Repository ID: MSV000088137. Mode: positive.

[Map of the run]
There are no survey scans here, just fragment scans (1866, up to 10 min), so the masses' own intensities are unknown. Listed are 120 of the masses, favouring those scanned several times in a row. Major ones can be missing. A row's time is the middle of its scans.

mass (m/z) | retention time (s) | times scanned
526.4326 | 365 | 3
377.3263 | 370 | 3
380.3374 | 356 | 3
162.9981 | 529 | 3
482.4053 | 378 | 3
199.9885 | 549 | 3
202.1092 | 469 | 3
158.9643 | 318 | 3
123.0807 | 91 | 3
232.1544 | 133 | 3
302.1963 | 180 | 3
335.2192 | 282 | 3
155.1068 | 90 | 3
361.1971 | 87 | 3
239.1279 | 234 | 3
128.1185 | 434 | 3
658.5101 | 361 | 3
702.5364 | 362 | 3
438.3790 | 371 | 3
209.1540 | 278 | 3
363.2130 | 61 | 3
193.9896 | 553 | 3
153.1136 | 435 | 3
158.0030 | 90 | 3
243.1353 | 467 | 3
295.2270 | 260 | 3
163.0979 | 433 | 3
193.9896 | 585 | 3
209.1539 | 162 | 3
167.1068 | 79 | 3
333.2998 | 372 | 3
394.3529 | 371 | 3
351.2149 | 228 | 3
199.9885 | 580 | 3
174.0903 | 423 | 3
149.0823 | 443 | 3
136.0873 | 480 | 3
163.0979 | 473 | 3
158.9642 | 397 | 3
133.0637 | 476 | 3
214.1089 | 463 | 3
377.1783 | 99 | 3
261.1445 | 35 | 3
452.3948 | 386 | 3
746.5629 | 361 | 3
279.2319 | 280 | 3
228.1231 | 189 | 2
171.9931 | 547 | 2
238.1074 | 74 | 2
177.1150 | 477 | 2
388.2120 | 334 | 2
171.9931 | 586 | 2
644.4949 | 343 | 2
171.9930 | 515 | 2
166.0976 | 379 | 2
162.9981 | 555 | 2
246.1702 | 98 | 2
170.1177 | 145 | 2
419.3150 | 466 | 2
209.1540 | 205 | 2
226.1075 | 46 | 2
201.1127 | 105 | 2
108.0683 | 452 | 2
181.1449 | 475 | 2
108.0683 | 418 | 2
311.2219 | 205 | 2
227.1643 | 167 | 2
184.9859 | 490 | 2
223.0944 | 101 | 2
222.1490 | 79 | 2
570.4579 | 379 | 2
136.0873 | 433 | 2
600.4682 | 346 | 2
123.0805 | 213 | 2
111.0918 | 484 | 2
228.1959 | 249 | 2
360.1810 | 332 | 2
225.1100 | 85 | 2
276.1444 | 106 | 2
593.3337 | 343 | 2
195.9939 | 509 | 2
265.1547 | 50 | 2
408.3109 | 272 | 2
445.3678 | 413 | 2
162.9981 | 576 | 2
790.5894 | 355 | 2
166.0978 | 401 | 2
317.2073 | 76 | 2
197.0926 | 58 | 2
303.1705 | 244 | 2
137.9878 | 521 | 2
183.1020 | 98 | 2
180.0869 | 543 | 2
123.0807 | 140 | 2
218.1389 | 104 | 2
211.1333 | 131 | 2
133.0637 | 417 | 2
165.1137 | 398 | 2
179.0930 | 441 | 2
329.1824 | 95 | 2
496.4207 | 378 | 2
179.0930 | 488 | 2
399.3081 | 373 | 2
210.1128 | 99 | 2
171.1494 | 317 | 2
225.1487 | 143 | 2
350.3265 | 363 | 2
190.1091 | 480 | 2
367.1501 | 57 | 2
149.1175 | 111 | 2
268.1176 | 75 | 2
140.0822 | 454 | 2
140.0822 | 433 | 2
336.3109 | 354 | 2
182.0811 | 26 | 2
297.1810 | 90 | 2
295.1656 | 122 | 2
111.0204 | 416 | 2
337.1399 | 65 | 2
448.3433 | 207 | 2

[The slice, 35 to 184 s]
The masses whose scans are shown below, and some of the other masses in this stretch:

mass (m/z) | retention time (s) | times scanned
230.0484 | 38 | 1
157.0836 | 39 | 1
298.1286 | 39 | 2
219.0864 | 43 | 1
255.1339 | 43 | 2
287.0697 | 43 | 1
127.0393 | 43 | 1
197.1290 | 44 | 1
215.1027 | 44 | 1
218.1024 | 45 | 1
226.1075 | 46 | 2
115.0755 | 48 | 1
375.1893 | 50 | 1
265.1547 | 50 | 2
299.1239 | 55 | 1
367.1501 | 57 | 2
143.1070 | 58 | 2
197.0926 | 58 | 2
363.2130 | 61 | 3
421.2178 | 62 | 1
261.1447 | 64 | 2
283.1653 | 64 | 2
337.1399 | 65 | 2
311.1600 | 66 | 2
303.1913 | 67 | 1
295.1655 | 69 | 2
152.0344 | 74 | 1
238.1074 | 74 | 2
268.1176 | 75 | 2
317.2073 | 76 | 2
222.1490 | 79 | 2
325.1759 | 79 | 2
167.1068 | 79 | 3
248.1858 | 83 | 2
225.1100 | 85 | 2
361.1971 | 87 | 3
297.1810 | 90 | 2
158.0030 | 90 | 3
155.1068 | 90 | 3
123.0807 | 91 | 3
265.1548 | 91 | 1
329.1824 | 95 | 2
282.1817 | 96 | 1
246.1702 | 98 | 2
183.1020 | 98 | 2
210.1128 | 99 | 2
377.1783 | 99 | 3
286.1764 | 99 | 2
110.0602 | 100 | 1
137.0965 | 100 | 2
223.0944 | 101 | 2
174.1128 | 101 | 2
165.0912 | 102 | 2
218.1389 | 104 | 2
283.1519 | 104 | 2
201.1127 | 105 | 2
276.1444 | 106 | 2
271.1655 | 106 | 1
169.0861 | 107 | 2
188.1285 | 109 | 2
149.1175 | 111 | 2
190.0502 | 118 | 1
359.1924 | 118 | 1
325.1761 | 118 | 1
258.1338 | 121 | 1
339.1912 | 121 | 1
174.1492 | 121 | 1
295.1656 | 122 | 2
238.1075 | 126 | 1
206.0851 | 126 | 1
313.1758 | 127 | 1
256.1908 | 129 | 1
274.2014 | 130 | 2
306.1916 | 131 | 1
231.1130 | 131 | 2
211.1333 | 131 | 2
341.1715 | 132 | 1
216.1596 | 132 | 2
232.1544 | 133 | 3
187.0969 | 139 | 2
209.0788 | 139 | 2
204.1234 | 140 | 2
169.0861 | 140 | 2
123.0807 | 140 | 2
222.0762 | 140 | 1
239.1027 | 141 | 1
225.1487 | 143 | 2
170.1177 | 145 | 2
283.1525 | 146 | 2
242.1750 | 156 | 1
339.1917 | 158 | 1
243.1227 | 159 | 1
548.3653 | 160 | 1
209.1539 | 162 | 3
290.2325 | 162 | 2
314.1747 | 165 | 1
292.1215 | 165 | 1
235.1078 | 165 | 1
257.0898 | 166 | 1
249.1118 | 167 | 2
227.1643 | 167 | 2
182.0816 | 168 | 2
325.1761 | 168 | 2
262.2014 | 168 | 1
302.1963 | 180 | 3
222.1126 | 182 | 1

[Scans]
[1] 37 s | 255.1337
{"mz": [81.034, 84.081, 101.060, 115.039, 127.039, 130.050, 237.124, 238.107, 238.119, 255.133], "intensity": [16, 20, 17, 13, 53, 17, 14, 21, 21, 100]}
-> Tentative composition C12H19N2O4+. This scan alone may not settle the call.
Peak assignments:
  81.034 C5H5O+
  84.081 C5H10N+
  101.060 C5H9O2+
  115.039 C5H7O3+
  127.039 C6H7O3+
  130.050 C5H8NO3+
  237.124 C12H17N2O3+
  238.107 C12H16NO4+
  255.133 C12H19N2O4+ precursor

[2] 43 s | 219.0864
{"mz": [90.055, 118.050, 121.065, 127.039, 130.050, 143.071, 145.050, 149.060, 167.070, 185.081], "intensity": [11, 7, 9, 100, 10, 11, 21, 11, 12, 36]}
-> Tentative composition C9H15O6+. This scan alone may not settle the call.
Peak assignments:
  121.065 C8H9O+
  127.039 C6H7O3+
  143.071 C7H11O3+
  145.050 C6H9O4+

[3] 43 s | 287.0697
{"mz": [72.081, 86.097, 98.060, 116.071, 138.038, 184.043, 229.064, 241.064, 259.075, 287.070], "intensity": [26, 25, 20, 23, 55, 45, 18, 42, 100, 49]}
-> C11H15N2O5S+; most likely C11H14N2O5S as [M+H]+. No structure assigned.
Peak assignments:
  72.081 C4H10N+
  86.097 C5H12N+
  98.060 C5H8NO+
  116.071 C5H10NO2+
  138.038 C7H8NS+
  184.043 C8H10NO2S+
  229.064 C9H13N2O3S+
  241.064 C10H13N2O3S+
  259.075 C10H15N2O4S+
  287.070 C11H15N2O5S+ precursor

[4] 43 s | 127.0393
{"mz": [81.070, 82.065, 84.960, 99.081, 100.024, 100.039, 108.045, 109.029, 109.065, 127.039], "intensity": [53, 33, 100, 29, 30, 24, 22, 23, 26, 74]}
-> Tentative composition C6H7O3+. This scan alone may not settle the call. Some main peaks are unassigned, so the spectrum may be mixed.

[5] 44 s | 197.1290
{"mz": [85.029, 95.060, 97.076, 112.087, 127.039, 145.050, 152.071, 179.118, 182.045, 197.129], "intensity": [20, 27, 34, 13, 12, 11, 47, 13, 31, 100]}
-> Neutral losses: H2O to 179.118, C2H7N to 152.071. Fragments with one fitting formula: 152.071 C8H10NO2+, 97.076 C5H9N2+, 95.060 C5H7N2+, 85.029 C4H5O2+.

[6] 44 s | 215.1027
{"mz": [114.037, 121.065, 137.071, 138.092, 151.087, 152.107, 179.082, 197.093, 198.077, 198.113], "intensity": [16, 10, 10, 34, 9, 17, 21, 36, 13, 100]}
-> C9H15N2O4+; most likely C9H14N2O4 as [M+H]+. No structure assigned.

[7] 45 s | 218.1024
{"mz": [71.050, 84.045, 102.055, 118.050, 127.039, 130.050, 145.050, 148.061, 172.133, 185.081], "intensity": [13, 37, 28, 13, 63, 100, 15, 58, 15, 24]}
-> Tentatively 2-(butanoylamino)pentanedioic acid, CCCC(=O)NC(CCC(=O)O)C(=O)O (C9H15NO5, [M+H]+). Class: Carboxylic acids and derivatives.
Chance of each structure for C9H15NO5 [M+H]+:
  65% 2-(butanoylamino)pentanedioic acid, CCCC(=O)NC(CCC(=O)O)C(=O)O
  35% not listed
Peak assignments:
  71.050 C4H7O+
  84.045 C4H6NO+
  102.055 C4H8NO2+
  118.050 C4H8NO3+
  127.039 C6H7O3+
  130.050 C5H8NO3+
  145.050 C6H9O4+
  148.061 C5H10NO4+

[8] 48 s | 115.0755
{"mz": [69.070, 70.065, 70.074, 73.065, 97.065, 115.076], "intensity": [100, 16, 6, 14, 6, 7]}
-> Gamma-Caprolactone, C6H10O2, [M+H]+, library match (level 2). SMILES O1C(=O)CCC1CC.
Peak assignments:
  69.070 C5H9+
  73.065 C4H9O+
  97.065 C6H9O+
  115.076 C6H11O2+ precursor

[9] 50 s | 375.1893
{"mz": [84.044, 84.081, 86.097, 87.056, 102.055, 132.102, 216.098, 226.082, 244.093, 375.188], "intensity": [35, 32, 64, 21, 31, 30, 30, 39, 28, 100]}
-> Tentatively Asn-Glu-Ile, CCC(C)C(NC(=O)C(CCC(=O)O)NC(=O)C(N)CC(N)=O)C(=O)O or a related isomer (C15H26N4O7, [M+H]+).
Chance of each structure for C15H26N4O7 [M+H]+:
  34% Asn-Glu-Ile, CCC(C)C(NC(=O)C(CCC(=O)O)NC(=O)C(N)CC(N)=O)C(=O)O
  3% Asn-Glu-Leu, CC(C)CC(NC(=O)C(CCC(=O)O)NC(=O)C(N)CC(N)=O)C(=O)O
  63% not listed
Peak assignments:
  84.044 C4H6NO+
  84.081 C5H10N+
  86.097 C5H12N+
  87.056 C3H7N2O+
  102.055 C4H8NO2+
  132.102 C6H14NO2+
  216.098 C8H14N3O4+
  226.082 C9H12N3O4+
  244.093 C9H14N3O5+
  375.188 C15H27N4O7+ precursor

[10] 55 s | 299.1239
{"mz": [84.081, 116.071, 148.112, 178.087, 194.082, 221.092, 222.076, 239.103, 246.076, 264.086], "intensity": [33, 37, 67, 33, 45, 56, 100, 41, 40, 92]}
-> Tentative composition C13H19N2O6+.
Chance of each structure for C13H15NO6 [M+NH4]+:
  16% O=C(O)CCc1cc(O)c2n(c1=O)C(C(=O)O)CCC2
  84% not listed
Peak assignments:
  84.081 C5H10N+
  116.071 C5H10NO2+
  148.112 C10H14N+
  178.087 C10H12NO2+
  194.082 C10H12NO3+
  221.092 C11H13N2O3+
  222.076 C11H12NO4+
  239.103 C11H15N2O4+
  246.076 C13H12NO4+
  264.086 C13H14NO5+

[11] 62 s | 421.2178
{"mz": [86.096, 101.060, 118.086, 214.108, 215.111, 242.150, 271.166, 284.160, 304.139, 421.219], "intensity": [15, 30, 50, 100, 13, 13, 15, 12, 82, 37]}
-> Fragments with one fitting formula: 118.086 C5H12NO2+, 101.060 C5H9O2+, 86.096 C5H12N+.

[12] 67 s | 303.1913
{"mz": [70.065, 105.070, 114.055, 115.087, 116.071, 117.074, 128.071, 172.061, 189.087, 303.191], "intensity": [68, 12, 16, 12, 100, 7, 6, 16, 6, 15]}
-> Tentative composition C14H27N2O5+. Class: Carboxylic acids and derivatives.
Chance of each structure for C14H26N2O5 [M+H]+:
  40% 9-[[(1S)-4-amino-1-carboxybutyl]amino]-9-oxononanoic acid, NCCCC(NC(=O)CCCCCCCC(=O)O)C(=O)O
  60% not listed
Peak assignments:
  70.065 C4H8N+
  105.070 C8H9+
  114.055 C5H8NO2+
  115.087 C5H11N2O+
  116.071 C5H10NO2+
  128.071 C6H10NO2+
  172.061 C7H10NO4+
  189.087 C7H13N2O4+
  303.191 C14H27N2O5+ precursor

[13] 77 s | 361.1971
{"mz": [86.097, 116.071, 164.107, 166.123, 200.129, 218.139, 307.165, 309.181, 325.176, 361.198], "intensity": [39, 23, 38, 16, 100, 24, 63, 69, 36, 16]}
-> C16H29N2O7+; most likely C16H28N2O7 as [M+H]+. No structure assigned.
Peak assignments:
  86.097 C5H12N+
  116.071 C5H10NO2+
  164.107 C10H14NO+
  166.123 C10H16NO+
  200.129 C10H18NO3+
  218.139 C10H20NO4+
  307.165 C16H23N2O4+
  325.176 C16H25N2O5+
  361.198 C16H29N2O7+ precursor

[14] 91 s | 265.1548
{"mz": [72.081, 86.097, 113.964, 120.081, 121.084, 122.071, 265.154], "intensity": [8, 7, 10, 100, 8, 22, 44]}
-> C14H20N2O3, [M+H]+: Phenylalanylvaline or an isomer (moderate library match). CC(C)C(NC(=O)C(N)Cc1ccccc1)C(=O)O.
Peak assignments:
  72.081 C4H10N+
  86.097 C5H12N+
  120.081 C8H10N+
  265.154 C14H21N2O3+ precursor

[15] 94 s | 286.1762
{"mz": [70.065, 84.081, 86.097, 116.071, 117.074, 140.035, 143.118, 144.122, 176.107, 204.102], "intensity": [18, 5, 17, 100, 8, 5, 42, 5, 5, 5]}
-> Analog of Valylproline (CC(C)C(N)C(=O)N1CCCC1C(=O)O); mass difference +71.0371, +C3H5NO. (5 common, 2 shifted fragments) Ion C13H24N3O4+, neutral C13H23N3O4. The link is tentative.
Peak assignments:
  70.065 C4H8N+
  84.081 C5H10N+
  86.097 C5H12N+
  116.071 C5H10NO2+
  143.118 C7H15N2O+

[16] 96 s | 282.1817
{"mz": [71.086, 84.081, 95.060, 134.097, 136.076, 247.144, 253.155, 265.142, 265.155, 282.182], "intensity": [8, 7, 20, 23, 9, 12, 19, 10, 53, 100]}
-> Elutes with scan 14, and the two masses fit one molecule, C14H20N2O3, as [M+H]+ there and [M+NH4]+ here. So this ion is probably C14H24N3O3+.
Peak assignments:
  71.086 C5H11+
  84.081 C5H10N+
  95.060 C5H7N2+
  134.097 C9H12N+
  136.076 C8H10NO+
  247.144 C14H19N2O2+
  253.155 C13H21N2O3+
  265.155 C14H21N2O3+
  282.182 C14H24N3O3+ precursor

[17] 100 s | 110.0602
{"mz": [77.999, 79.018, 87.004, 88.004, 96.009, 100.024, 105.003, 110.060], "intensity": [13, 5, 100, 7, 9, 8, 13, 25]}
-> Tentative composition C6H8NO+. This scan alone may not settle the call. Some main peaks are unassigned, so the spectrum may be mixed.

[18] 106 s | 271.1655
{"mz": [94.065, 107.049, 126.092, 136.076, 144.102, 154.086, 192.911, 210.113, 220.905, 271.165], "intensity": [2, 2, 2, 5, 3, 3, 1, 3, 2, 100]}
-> Tentative composition C13H23N2O4+.
Peak assignments:
  94.065 C6H8N+
  107.049 C7H7O+
  126.092 C7H12NO+
  136.076 C8H10NO+
  144.102 C7H14NO2+
  154.086 C8H12NO2+
  210.113 C11H16NO3+
  271.165 C13H23N2O4+ precursor

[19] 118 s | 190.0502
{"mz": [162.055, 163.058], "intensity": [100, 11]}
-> C10H8NO3+; most likely C10H7NO3 as [M+H]+. No structure assigned.
Chance of each structure for C10H7NO3 [M+H]+:
  43% Kynurenic acid, O=C(O)c1cc(=O)c2ccccc2[nH]1
  57% not listed
Peak assignments:
  162.055 C9H8NO2+

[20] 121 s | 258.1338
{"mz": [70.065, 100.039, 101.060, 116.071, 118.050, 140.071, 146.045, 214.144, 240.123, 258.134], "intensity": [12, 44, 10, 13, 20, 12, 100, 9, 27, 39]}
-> The ion is C12H20NO5+.
Peak assignments:
  70.065 C4H8N+
  100.039 C4H6NO2+
  101.060 C5H9O2+
  116.071 C5H10NO2+
  118.050 C4H8NO3+
  140.071 C7H10NO2+
  146.045 C5H8NO4+
  214.144 C11H20NO3+
  240.123 C12H18NO4+
  258.134 C12H20NO5+ precursor

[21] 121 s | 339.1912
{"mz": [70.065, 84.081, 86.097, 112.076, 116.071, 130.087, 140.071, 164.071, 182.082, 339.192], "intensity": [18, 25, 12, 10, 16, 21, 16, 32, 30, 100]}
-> Tentative composition C17H27N2O5+.
Peak assignments:
  70.065 C4H8N+
  84.081 C5H10N+
  86.097 C5H12N+
  112.076 C6H10NO+
  116.071 C5H10NO2+
  130.087 C6H12NO2+
  140.071 C7H10NO2+
  164.071 C9H10NO2+
  182.082 C9H12NO3+
  339.192 C17H27N2O5+ precursor

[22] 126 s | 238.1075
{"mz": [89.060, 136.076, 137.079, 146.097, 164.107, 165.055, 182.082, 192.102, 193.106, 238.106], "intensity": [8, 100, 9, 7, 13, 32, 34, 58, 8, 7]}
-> C12H15NO4, [M+H]+: CCC(=O)NC(Cc1ccc(O)cc1)C(=O)O or an isomer (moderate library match).
Peak assignments:
  89.060 C4H9O2+
  136.076 C8H10NO+
  165.055 C9H9O3+
  182.082 C9H12NO3+
  192.102 C11H14NO2+
  238.106 C12H16NO4+ precursor

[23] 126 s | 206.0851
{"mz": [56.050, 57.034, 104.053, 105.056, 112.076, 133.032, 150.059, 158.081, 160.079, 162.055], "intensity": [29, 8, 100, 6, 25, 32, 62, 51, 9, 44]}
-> C8H15NO3S, [M+H]+: C(=O)(O)C(CCSC)NC(=O)CC or an isomer (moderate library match).
Peak assignments:
  56.050 C3H6N+
  57.034 C3H5O+
  104.053 C4H10NS+
  112.076 C6H10NO+
  133.032 C5H9O2S+
  150.059 C5H12NO2S+
  158.081 C7H12NO3+
  160.079 C7H14NOS+

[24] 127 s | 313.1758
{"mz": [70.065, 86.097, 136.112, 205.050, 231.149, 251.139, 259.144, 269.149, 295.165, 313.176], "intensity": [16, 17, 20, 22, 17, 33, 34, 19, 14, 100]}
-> Tentative composition C15H25N2O5+.
Peak assignments:
  70.065 C4H8N+
  86.097 C5H12N+
  136.112 C9H14N+
  231.149 C14H19N2O+
  251.139 C13H19N2O3+
  259.144 C15H19N2O2+
  269.149 C13H21N2O4+
  295.165 C15H23N2O4+
  313.176 C15H25N2O5+ precursor

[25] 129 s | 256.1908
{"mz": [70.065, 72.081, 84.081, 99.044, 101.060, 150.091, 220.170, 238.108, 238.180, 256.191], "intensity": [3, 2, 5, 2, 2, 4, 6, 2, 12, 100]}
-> C14H26NO3+; most likely C14H25NO3 as [M+H]+. No structure assigned.
Peak assignments:
  70.065 C4H8N+
  72.081 C4H10N+
  84.081 C5H10N+
  99.044 C5H7O2+
  101.060 C5H9O2+
  220.170 C14H22NO+
  238.180 C14H24NO2+
  256.191 C14H26NO3+ precursor

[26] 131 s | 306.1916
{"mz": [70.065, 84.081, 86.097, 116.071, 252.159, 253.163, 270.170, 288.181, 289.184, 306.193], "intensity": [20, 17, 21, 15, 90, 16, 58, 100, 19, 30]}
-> C14H28NO6+; most likely C14H27NO6 as [M+H]+. No structure assigned.
Peak assignments:
  70.065 C4H8N+
  84.081 C5H10N+
  86.097 C5H12N+
  116.071 C5H10NO2+
  252.159 C14H22NO3+
  270.170 C14H24NO4+
  288.181 C14H26NO5+
  306.193 C14H28NO6+ precursor

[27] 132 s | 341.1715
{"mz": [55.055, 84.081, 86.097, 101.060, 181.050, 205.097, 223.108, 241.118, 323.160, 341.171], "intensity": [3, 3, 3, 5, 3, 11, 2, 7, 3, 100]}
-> C16H25N2O6+; most likely C16H24N2O6 as [M+H]+. No structure assigned.
Peak assignments:
  55.055 C4H7+
  84.081 C5H10N+
  86.097 C5H12N+
  101.060 C5H9O2+
  181.050 C9H9O4+
  205.097 C11H13N2O2+
  223.108 C11H15N2O3+
  241.118 C11H17N2O4+
  323.160 C16H23N2O5+
  341.171 C16H25N2O6+ precursor

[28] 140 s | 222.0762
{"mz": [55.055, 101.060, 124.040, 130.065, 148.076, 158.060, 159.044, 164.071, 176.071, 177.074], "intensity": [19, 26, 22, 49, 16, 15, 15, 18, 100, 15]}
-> The ion is C11H12NO4+.
Peak assignments:
  55.055 C4H7+
  101.060 C5H9O2+
  124.040 C6H6NO2+
  130.065 C9H8N+
  148.076 C9H10NO+
  158.060 C10H8NO+
  159.044 C10H7O2+
  164.071 C9H10NO2+
  176.071 C10H10NO2+

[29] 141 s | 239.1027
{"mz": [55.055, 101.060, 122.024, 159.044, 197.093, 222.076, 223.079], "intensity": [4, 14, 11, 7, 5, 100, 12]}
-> The ion is C11H15N2O4+.
Peak assignments:
  55.055 C4H7+
  101.060 C5H9O2+
  122.024 C6H4NO2+
  159.044 C10H7O2+
  197.093 C9H13N2O3+
  222.076 C11H12NO4+

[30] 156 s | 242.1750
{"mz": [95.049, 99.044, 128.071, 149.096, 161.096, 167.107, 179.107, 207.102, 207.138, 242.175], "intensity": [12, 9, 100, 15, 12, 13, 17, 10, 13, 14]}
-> The ion is C13H24NO3+.
Peak assignments:
  95.049 C6H7O+
  99.044 C5H7O2+
  128.071 C6H10NO2+
  149.096 C10H13O+
  161.096 C11H13O+
  167.107 C10H15O2+
  179.107 C11H15O2+
  207.138 C13H19O2+
  242.175 C13H24NO3+ precursor

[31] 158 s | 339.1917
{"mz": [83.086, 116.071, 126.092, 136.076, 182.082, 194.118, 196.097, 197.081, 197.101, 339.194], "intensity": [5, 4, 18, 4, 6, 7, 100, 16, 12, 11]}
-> Tentative composition C17H27N2O5+. Another ion of the same compound would help confirm this.
Peak assignments:
  83.086 C6H11+
  116.071 C5H10NO2+
  126.092 C7H12NO+
  136.076 C8H10NO+
  182.082 C9H12NO3+
  194.118 C11H16NO2+
  196.097 C10H14NO3+
  197.081 C10H13O4+
  339.194 C17H27N2O5+ precursor

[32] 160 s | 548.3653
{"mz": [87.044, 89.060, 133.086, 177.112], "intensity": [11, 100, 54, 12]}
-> C24H54NO12+; most likely C24H50O12 as [M+NH4]+. No structure assigned. Class: Organooxygen compounds.
Chance of each structure for C24H50O12 [M+NH4]+:
  13% CCOCCOCCOCCOCCOCCOCCOCCOCCOCCOCCOCCO (in silico)
  87% not listed
Peak assignments:
  87.044 C4H7O2+
  89.060 C4H9O2+
  133.086 C6H13O3+
  177.112 C8H17O4+

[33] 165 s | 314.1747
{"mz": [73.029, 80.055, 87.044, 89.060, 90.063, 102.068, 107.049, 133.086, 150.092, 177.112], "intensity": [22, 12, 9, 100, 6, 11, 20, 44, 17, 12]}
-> Tentative composition C19H24NO3+.
Peak assignments:
  73.029 C3H5O2+
  87.044 C4H7O2+
  107.049 C7H7O+
  150.092 C9H12NO+

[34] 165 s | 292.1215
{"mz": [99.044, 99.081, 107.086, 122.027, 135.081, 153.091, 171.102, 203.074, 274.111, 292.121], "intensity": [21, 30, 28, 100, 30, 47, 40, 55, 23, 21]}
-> C12H22NO5S+; most likely C12H21NO5S as [M+H]+. No structure assigned.
Peak assignments:
  99.044 C5H7O2+
  99.081 C6H11O+
  107.086 C8H11+
  122.027 C3H8NO2S+
  135.081 C9H11O+
  153.091 C9H13O2+
  171.102 C9H15O3+
  203.074 C9H15O3S+
  274.111 C12H20NO4S+
  292.121 C12H22NO5S+ precursor

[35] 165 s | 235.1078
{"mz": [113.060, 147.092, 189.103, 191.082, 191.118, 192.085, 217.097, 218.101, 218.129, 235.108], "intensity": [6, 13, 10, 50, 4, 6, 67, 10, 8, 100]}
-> Tentatively 4-(2-hydroxyethyl)-6,7-dimethyl-1H-quinoxaline-2,3-dione, Cc1cc2[nH]c(=O)c(=O)n(CCO)c2cc1C (C12H14N2O3, [M+H]+).
Chance of each structure for C12H14N2O3 [M+H]+:
  53% 4-(2-hydroxyethyl)-6,7-dimethyl-1H-quinoxaline-2,3-dione, Cc1cc2[nH]c(=O)c(=O)n(CCO)c2cc1C
  47% not listed
Peak assignments:
  113.060 C6H9O2+
  147.092 C9H11N2+
  189.103 C11H13N2O+
  191.082 C10H11N2O2+
  191.118 C11H15N2O+
  217.097 C12H13N2O2+
  235.108 C12H15N2O3+ precursor

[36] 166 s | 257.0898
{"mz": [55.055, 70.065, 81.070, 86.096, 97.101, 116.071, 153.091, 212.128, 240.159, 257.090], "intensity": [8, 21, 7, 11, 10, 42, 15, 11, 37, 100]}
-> Elutes with scan 35, and the two masses fit one molecule, C12H14N2O3, as [M+H]+ there and [M+Na]+ here. The ion is then C12H14N2NaO3+.
Peak assignments:
  55.055 C4H7+
  70.065 C4H8N+
  81.070 C6H9+
  116.071 C5H10NO2+
  153.091 C9H13O2+
  257.090 C12H14N2NaO3+ precursor

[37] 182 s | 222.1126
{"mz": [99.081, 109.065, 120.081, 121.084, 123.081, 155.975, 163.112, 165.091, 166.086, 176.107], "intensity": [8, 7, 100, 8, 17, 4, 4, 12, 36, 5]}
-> Level 3: C12H15NO3 | [M+H]+ | OC(=O)C(Cc1ccccc1)NC(=O)CC or isomer.
Peak assignments:
  120.081 C8H10N+
  166.086 C9H12NO2+
  176.107 C11H14NO+

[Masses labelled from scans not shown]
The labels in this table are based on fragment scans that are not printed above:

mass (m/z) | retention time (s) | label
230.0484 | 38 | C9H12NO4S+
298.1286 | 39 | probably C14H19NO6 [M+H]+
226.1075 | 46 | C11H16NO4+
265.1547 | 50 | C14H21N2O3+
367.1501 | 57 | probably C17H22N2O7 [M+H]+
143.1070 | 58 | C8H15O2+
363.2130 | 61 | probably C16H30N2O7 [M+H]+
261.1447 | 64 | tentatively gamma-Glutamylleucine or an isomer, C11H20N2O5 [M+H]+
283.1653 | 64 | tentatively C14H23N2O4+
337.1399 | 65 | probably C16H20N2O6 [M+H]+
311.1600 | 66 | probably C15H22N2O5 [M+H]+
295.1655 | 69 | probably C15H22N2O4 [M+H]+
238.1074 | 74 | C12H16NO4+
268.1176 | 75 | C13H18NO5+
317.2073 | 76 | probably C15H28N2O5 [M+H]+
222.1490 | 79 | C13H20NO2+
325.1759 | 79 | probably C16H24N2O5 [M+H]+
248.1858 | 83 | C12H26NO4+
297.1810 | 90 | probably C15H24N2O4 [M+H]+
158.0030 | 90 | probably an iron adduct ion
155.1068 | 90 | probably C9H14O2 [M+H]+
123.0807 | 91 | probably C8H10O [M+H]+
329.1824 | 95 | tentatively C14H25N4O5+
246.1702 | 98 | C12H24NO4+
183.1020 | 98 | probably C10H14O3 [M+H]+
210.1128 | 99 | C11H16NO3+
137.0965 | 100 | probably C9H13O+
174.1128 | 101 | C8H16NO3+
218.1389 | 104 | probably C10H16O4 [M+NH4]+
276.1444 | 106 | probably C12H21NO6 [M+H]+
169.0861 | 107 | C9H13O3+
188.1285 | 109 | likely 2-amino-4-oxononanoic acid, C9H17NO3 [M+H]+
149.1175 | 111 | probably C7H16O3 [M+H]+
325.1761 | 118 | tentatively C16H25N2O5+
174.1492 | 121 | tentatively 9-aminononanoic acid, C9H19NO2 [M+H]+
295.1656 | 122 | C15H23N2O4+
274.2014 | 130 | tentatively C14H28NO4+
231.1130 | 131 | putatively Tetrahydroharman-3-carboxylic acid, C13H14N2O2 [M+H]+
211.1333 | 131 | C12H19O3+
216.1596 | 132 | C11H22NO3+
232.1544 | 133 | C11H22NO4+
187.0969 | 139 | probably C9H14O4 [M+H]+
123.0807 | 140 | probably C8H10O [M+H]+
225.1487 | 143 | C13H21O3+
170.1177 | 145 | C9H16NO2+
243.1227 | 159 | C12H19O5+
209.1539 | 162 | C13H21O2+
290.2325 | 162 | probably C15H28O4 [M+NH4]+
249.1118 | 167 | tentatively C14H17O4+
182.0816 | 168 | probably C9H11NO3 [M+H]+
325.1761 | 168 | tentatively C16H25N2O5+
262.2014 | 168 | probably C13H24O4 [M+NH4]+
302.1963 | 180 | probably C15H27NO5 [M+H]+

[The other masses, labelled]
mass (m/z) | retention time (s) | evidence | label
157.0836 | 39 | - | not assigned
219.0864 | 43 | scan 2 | tentatively C9H15O6+
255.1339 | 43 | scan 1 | tentatively C12H19N2O4+
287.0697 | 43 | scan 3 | probably C11H14N2O5S [M+H]+
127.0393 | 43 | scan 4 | tentatively C6H7O3+ (the spectrum may be mixed)
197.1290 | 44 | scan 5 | not assigned
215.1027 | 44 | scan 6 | probably C9H14N2O4 [M+H]+
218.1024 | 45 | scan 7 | tentatively 2-(butanoylamino)pentanedioic acid, C9H15NO5 [M+H]+
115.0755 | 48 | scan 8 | putatively Gamma-Caprolactone, C6H10O2 [M+H]+
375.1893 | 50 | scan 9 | tentatively Asn-Glu-Ile or an isomer, C15H26N4O7 [M+H]+
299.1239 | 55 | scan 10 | tentatively C13H19N2O6+
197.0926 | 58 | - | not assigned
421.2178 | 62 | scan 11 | not assigned
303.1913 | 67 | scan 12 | tentatively C14H27N2O5+
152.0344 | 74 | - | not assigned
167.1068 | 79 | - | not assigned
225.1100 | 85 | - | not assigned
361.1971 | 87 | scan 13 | probably C16H28N2O7 [M+H]+
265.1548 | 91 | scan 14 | tentatively Phenylalanylvaline or an isomer, C14H20N2O3 [M+H]+
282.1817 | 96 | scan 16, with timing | probably [M+NH4]+ of the molecule that gives 265.1548 (tentatively Phenylalanylvaline or an isomer)
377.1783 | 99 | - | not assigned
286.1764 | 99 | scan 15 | C13H24N3O4+
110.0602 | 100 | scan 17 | tentatively C6H8NO+ (the spectrum may be mixed)
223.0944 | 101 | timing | probably [M+Na]+ of the molecule that gives 218.1389 (C10H16O4)
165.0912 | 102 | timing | probably [M+H-H2O]+ of the molecule that gives 183.1020 (C10H14O3)
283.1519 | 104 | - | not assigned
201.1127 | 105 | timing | probably [M+H]+ of the molecule that gives 218.1389 (C10H16O4)
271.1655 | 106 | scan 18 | tentatively C13H23N2O4+
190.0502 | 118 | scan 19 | probably C10H7NO3 [M+H]+
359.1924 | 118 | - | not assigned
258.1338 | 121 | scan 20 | C12H20NO5+
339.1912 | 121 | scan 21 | tentatively C17H27N2O5+
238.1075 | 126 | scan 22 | tentatively CCC(=O)NC(Cc1ccc(O)cc1)C(=O)O or an isomer, C12H15NO4 [M+H]+
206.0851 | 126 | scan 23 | tentatively CCC(=O)NC(CCSC)C(=O)O or an isomer, C8H15NO3S [M+H]+
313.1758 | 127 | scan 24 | tentatively C15H25N2O5+
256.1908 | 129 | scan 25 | probably C14H25NO3 [M+H]+
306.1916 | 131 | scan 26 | probably C14H27NO6 [M+H]+
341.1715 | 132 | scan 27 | probably C16H24N2O6 [M+H]+
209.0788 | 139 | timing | probably [M+Na]+ of the molecule that gives 187.0969 (C9H14O4)
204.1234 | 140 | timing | probably [M+NH4]+ of the molecule that gives 187.0969 (C9H14O4)
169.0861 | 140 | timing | probably [M+H-H2O]+ of the molecule that gives 187.0969 (C9H14O4)
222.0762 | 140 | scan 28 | C11H12NO4+
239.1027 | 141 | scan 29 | C11H15N2O4+
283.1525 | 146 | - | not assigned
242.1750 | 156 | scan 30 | C13H24NO3+
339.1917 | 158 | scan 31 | tentatively C17H27N2O5+
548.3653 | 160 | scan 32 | probably C24H50O12 [M+NH4]+
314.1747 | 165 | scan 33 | tentatively C19H24NO3+
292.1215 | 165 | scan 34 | probably C12H21NO5S [M+H]+
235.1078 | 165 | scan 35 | tentatively 4-(2-hydroxyethyl)-6,7-dimethyl-1H-quinoxaline-2,3-dione, C12H14N2O3 [M+H]+
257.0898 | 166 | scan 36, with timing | probably [M+Na]+ of the molecule that gives 235.1078 (C12H14N2O3)
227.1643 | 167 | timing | probably [M+H-H2O]+ of the molecule that gives 262.2014 (C13H24O4)
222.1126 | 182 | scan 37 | tentatively CCC(=O)NC(Cc1ccccc1)C(=O)O or an isomer, C12H15NO3 [M+H]+

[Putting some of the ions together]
- At 91 s, 2 masses probably come from one molecule, tentatively Phenylalanylvaline or an isomer (C14H20N2O3): 265.1548 [M+H]+ and 282.1817 [M+NH4]+.
- At 98 s, 2 masses probably come from one molecule, C10H14O3: 183.1020 [M+H]+ and 165.0912 [M+H-H2O]+.
- At 104 s, 3 masses probably come from one molecule, C10H16O4: 218.1389 [M+NH4]+, 201.1127 [M+H]+ and 223.0944 [M+Na]+.
- At 139 s, 4 masses probably come from one molecule, C9H14O4: 187.0969 [M+H]+, 209.0788 [M+Na]+, 204.1234 [M+NH4]+ and 169.0861 [M+H-H2O]+.
- At 165 s, 2 masses probably come from one molecule, tentatively 4-(2-hydroxyethyl)-6,7-dimethyl-1H-quinoxaline-2,3-dione (C12H14N2O3): 235.1078 [M+H]+ and 257.0898 [M+Na]+.
- At 168 s, 2 masses probably come from one molecule, C13H24O4: 262.2014 [M+NH4]+ and 227.1643 [M+H-H2O]+.